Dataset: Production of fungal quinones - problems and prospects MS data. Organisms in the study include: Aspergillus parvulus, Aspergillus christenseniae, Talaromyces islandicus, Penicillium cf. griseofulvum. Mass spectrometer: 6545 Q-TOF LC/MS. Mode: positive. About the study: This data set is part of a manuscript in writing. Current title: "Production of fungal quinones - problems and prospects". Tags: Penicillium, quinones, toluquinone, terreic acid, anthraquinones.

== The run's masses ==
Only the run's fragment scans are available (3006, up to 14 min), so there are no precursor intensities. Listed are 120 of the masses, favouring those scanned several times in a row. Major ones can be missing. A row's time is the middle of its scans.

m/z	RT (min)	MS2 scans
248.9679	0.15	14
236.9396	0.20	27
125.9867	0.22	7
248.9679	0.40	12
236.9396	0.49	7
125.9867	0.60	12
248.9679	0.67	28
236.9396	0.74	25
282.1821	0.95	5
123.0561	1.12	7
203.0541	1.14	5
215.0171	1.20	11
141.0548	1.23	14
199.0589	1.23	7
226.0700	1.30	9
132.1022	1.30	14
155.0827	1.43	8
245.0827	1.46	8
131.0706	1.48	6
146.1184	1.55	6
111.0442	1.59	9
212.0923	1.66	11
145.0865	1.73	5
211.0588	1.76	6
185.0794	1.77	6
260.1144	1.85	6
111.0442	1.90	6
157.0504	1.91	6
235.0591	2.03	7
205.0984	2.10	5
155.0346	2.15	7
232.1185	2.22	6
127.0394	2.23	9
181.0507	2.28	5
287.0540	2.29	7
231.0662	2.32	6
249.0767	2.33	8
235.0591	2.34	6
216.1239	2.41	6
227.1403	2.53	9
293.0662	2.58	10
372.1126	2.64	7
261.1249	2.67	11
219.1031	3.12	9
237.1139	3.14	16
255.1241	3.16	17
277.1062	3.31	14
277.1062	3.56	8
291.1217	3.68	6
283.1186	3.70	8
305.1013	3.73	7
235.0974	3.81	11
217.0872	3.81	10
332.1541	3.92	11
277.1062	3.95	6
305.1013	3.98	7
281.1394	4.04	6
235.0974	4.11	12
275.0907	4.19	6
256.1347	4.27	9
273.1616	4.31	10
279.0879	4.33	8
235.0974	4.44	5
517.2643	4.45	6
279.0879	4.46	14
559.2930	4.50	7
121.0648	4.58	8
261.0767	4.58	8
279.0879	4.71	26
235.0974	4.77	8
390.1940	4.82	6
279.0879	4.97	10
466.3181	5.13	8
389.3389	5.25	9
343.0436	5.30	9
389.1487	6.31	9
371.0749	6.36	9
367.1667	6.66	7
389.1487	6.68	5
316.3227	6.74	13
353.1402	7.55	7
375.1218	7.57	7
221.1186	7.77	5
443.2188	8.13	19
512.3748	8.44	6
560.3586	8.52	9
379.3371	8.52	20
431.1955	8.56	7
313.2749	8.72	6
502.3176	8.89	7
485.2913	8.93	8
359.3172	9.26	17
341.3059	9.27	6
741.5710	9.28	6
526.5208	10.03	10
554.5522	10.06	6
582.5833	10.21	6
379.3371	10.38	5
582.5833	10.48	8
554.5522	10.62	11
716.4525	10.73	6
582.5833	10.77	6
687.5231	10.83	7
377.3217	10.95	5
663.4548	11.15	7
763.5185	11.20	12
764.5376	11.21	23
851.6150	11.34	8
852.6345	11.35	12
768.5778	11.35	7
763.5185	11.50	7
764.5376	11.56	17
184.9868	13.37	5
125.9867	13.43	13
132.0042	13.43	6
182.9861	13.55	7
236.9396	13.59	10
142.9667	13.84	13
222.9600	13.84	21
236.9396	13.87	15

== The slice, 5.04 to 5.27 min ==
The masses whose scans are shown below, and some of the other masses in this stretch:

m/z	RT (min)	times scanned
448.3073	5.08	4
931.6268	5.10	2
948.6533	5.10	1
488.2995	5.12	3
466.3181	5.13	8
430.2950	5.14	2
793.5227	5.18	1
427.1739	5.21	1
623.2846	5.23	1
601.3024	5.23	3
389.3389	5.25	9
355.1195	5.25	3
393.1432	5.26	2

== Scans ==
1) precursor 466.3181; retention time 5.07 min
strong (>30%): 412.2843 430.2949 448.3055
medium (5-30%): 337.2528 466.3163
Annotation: [M+H]+ of glycocholic acid (C26H43NO6); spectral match. CC(CCC(=O)NCC(=O)O)C1CCC2C3C(O)CC4CC(O)CCC4(C)C3CC(O)C12C. Class: Steroids and steroid derivatives.
Assigned peaks:
  337.2528: C24H33O+
  412.2843: C26H38NO3+ loss of 3 H2O
  430.2949: C26H40NO4+ loss of 2 H2O
  448.3055: C26H42NO5+ loss of H2O
  466.3163: C26H44NO6+ precursor

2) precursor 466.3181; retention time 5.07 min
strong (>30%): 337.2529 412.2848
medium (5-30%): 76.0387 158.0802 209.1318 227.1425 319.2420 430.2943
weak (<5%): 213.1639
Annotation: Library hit: glycocholic acid; C26H43NO6; [M+H]+; C1CC2C3C(O)CC4CC(O)CCC4(C)C3CC(O)C2(C)C1C(C)CCC(=O)NCC(=O)O. Compound class: Lipids and lipid-like molecules > Steroids and steroid derivatives.
Assigned peaks:
  76.0387: C2H6NO2+
  158.0802: C7H12NO3+ (piece *C(C)CCC(=O)NCC(=O)O)
  209.1318: C16H17+
  213.1639: C16H21+
  227.1425: C16H19O+
  319.2420: C24H31+
  337.2529: C24H33O+
  412.2848: C26H38NO3+ loss of 3 H2O
  430.2943: C26H40NO4+ loss of 2 H2O

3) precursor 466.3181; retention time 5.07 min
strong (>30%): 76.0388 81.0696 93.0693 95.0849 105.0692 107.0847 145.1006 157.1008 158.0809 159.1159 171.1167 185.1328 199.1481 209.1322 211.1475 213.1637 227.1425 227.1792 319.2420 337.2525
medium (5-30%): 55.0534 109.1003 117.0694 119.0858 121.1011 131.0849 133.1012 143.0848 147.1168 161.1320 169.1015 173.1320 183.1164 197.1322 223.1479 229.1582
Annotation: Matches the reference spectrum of glycocholic acid. Formula C26H43NO6, ion [M+H]+, structure CC(CCC(=O)NCC(=O)O)C1CCC2C3C(O)CC4CC(O)CCC4(C)C3CC(O)C12C. Compound class: Lipids and lipid-like molecules > Steroids and steroid derivatives.
Assigned peaks:
  55.0534: C4H7+
  76.0388: C2H6NO2+
  81.0696: C6H9+
  93.0693: C7H9+
  95.0849: C7H11+
  105.0692: C8H9+
  107.0847: C8H11+
  109.1003: C8H13+
  119.0858: C9H11+
  121.1011: C9H13+
  131.0849: C10H11+
  133.1012: C10H13+
  143.0848: C11H11+
  145.1006: C11H13+
  147.1168: C11H15+
  157.1008: C12H13+
  158.0809: C7H12NO3+ (piece *C(C)CCC(=O)NCC(=O)O)
  159.1159: C12H15+
  161.1320: C12H17+
  169.1015: C13H13+
  171.1167: C13H15+
  173.1320: C13H17+
  183.1164: C14H15+
  185.1328: C14H17+
  197.1322: C15H17+
  199.1481: C15H19+
  209.1322: C16H17+
  211.1475: C16H19+
  213.1637: C16H21+
  223.1479: C17H19+
  227.1425: C16H19O+
  227.1792: C17H23+
  319.2420: C24H31+

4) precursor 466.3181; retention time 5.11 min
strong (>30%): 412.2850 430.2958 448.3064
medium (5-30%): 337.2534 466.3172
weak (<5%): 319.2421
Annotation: [M+H]+ of glycocholic acid (C26H43NO6); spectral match. CC(CCC(=O)NCC(=O)O)C1CCC2C3C(O)CC4CC(O)CCC4(C)C3CC(O)C12C. Compound class: Lipids and lipid-like molecules / Steroids and steroid derivatives.
Assigned peaks:
  319.2421: C24H31+
  337.2534: C24H33O+
  412.2850: C26H38NO3+ loss of 3 H2O
  430.2958: C26H40NO4+ loss of 2 H2O
  448.3064: C26H42NO5+ loss of H2O
  466.3172: C26H44NO6+ precursor

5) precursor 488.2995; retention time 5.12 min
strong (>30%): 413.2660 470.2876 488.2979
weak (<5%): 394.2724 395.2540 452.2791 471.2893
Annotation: Comes out with scan 1, and together they fit one molecule, C26H43NO6, as [M+H]+ there and [M+Na]+ here. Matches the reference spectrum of glycocholic acid. Formula C26H43NO6, ion [M+Na]+, structure CC(CCC(=O)NCC(=O)O)C1CCC2C3C(O)CC4CC(O)CCC4(C)C3CC(O)C12C. Belongs to Lipids and lipid-like molecules > Steroids and steroid derivatives.
Assigned peaks:
  470.2876: C26H41NNaO5+ loss of H2O
  488.2979: C26H43NNaO6+ precursor

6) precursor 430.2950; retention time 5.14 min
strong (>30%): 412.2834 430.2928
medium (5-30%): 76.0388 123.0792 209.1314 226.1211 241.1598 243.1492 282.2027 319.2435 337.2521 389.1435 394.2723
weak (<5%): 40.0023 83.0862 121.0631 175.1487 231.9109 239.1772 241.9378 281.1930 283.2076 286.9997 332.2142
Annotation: Ion formula probably C26H40NO4+. This scan alone may not settle the call.
Assigned peaks:
  76.0388: C2H6NO2+
  83.0862: C6H11+
  123.0792: C8H11O+
  209.1314: C16H17+
  226.1211: C15H16NO+
  239.1772: C18H23+ loss of C8H17NO4
  337.2521: C24H33O+ loss of C2H7NO3
  394.2723: C26H36NO2+ loss of 2 H2O
  412.2834: C26H38NO3+ loss of H2O
  430.2928: C26H40NO4+ precursor

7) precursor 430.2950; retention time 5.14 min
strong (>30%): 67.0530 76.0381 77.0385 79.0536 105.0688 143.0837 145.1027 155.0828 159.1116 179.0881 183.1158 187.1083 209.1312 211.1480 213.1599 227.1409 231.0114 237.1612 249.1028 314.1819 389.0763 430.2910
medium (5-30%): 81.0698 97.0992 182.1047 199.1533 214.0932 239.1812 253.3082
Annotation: Ion formula probably C26H40NO4+. Some main peaks are unassigned, so the spectrum may be mixed.

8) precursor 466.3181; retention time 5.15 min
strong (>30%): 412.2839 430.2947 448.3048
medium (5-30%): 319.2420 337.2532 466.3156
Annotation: [M+H]+, C26H43NO6, CC(CCC(=O)NCC(=O)O)C1CCC2C3C(O)CC4CC(O)CCC4(C)C3CC(O)C12C, glycocholic acid [level 2]. Class: Lipids and lipid-like molecules / Steroids and steroid derivatives.
Assigned peaks:
  319.2420: C24H31+
  337.2532: C24H33O+
  412.2839: C26H38NO3+ loss of 3 H2O
  430.2947: C26H40NO4+ loss of 2 H2O
  448.3048: C26H42NO5+ loss of H2O
  466.3156: C26H44NO6+ precursor

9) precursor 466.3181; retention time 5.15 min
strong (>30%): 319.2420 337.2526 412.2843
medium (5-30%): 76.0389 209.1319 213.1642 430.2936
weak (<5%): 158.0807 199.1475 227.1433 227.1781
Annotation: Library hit: glycocholic acid; C26H43NO6; [M+H]+; CC(CCC(=O)NCC(=O)O)C1CCC2C3C(O)CC4CC(O)CCC4(C)C3CC(O)C12C. Belongs to Lipids and lipid-like molecules > Steroids and steroid derivatives.
Assigned peaks:
  76.0389: C2H6NO2+
  158.0807: C7H12NO3+ (piece *C(C)CCC(=O)NCC(=O)O)
  199.1475: C15H19+
  209.1319: C16H17+
  213.1642: C16H21+
  227.1433: C16H19O+
  227.1781: C17H23+
  319.2420: C24H31+
  337.2526: C24H33O+
  412.2843: C26H38NO3+ loss of 3 H2O
  430.2936: C26H40NO4+ loss of 2 H2O

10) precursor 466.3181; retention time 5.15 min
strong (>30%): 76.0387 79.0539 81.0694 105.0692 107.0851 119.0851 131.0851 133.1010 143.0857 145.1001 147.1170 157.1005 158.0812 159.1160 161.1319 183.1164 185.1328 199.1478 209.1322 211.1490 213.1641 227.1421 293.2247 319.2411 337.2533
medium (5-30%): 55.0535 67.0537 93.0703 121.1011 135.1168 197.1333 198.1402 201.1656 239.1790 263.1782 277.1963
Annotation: C26H43NO6, [M+H]+: glycocholic acid or an isomer (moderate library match). CC(CCC(=O)NCC(=O)O)C1CCC2C3C(O)CC4CC(O)CCC4(C)C3CC(O)C12C. Compound class: Lipids and lipid-like molecules > Steroids and steroid derivatives.
Assigned peaks:
  55.0535: C4H7+
  67.0537: C5H7+
  76.0387: C2H6NO2+
  79.0539: C6H7+
  81.0694: C6H9+
  93.0703: C7H9+
  105.0692: C8H9+
  107.0851: C8H11+
  119.0851: C9H11+
  121.1011: C9H13+
  131.0851: C10H11+
  133.1010: C10H13+
  135.1168: C10H15+
  143.0857: C11H11+
  145.1001: C11H13+
  147.1170: C11H15+
  157.1005: C12H13+
  158.0812: C7H12NO3+
  159.1160: C12H15+
  161.1319: C12H17+
  183.1164: C14H15+
  185.1328: C14H17+
  199.1478: C15H19+
  209.1322: C16H17+
  213.1641: C16H21+
  227.1421: C16H19O+
  239.1790: C18H23+
  319.2411: C24H31+

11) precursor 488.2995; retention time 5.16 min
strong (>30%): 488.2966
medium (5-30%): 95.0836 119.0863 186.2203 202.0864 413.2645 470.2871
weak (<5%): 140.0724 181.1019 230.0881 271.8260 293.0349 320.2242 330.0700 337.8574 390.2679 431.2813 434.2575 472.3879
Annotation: Appears at about the same time as scan 1, and the two masses fit one molecule, C26H43NO6, as [M+H]+ there and [M+Na]+ here. Tentatively glycocholic acid, CC(CCC(=O)NCC(=O)O)C1CCC2C3C(O)CC4CC(O)CCC4(C)C3CC(O)C12C or a related isomer (C26H43NO6, [M+Na]+). Class: Steroids and steroid derivatives. This scan alone may not settle the call.
Assigned peaks:
  186.2203: C12H28N+
  202.0864: C12H12NO2+
  413.2645: C24H38NaO4+ loss of C2H5NO2
  470.2871: C26H41NNaO5+ loss of H2O
  488.2966: C26H43NNaO6+ precursor

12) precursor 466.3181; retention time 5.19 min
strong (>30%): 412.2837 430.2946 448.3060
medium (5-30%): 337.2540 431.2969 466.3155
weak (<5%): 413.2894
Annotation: Neutral formula C26H43NO6 ([M+H]+); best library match glycocholic acid, SMILES CC(CCC(=O)NCC(=O)O)C1CCC2C3C(O)CC4CC(O)CCC4(C)C3CC(O)C12C. Class: Lipids and lipid-like molecules / Steroids and steroid derivatives.
Assigned peaks:
  412.2837: C26H38NO3+ loss of 3 H2O
  430.2946: C26H40NO4+ loss of 2 H2O
  448.3060: C26H42NO5+ loss of H2O
  466.3155: C26H44NO6+ precursor

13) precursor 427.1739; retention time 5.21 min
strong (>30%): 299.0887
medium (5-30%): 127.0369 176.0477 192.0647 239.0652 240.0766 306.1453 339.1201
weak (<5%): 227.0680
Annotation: Tentatively Asteltoxin C, COc1cc(=O)oc(C=CC=CC=CC2OC3OC(C)C(C)(O)C3(C)C2O)c1C or a related isomer (C22H28O7, [M+Na]+).
Assigned peaks:
  127.0369: C4H8NaO3+
  240.0766: C15H12O3+•
Chance of each structure for C22H28O7 [M+Na]+:
  Asteltoxin C, COc1cc(=O)oc(C=CC=CC=CC2OC3OC(C)C(C)(O)C3(C)C2O)c1C, p=32%
  none of these, p=68%

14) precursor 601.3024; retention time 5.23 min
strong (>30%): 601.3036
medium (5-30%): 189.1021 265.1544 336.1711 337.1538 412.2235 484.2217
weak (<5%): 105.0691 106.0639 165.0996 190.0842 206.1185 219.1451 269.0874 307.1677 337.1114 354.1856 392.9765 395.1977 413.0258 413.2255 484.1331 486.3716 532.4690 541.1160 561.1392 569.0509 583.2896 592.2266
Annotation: Losses from the precursor: H2O to 583.2896. Low-mass fragments fit 105.0691 C8H9+.

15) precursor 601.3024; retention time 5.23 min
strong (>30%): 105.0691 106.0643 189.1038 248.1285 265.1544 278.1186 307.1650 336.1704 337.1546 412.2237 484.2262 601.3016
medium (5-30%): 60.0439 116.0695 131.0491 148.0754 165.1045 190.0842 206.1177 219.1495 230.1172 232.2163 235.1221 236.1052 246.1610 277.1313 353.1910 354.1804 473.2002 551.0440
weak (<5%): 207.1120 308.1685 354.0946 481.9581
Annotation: Low-mass fragments fit 116.0695 C5H10NO2+, 106.0643 C7H8N+, 105.0691 C8H9+, 60.0439 C2H6NO+.

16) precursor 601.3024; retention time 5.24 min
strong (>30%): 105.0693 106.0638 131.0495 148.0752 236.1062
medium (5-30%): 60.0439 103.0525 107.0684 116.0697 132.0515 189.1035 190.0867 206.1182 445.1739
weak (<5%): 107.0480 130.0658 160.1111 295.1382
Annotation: Low-mass fragments fit 116.0697 C5H10NO2+, 105.0693 C8H9+, 60.0439 C2H6NO+.

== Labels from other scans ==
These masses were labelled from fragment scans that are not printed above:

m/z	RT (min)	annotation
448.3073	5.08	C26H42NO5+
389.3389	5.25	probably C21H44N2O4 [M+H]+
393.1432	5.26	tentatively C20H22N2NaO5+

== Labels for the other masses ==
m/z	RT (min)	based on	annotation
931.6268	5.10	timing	probably [2M+H]+ of the molecule that gives 466.3181 (putatively glycocholic acid)
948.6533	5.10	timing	probably [2M+NH4]+ of the molecule that gives 466.3181 (putatively glycocholic acid)
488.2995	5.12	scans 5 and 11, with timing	probably [M+Na]+ of the molecule that gives 466.3181 (putatively glycocholic acid)
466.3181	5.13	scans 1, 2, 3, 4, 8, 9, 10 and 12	putatively glycocholic acid, C26H43NO6 [M+H]+
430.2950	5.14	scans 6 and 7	tentatively C26H40NO4+
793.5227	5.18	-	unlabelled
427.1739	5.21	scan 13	tentatively Asteltoxin C or an isomer, C22H28O7 [M+Na]+
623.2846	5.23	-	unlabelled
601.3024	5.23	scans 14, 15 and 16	unlabelled
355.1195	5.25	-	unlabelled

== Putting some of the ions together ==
- At 5.13 min, 4 masses probably come from one molecule, putatively glycocholic acid (C26H43NO6): 466.3181 [M+H]+, 488.2995 [M+Na]+, 931.6268 [2M+H]+ and 948.6533 [2M+NH4]+.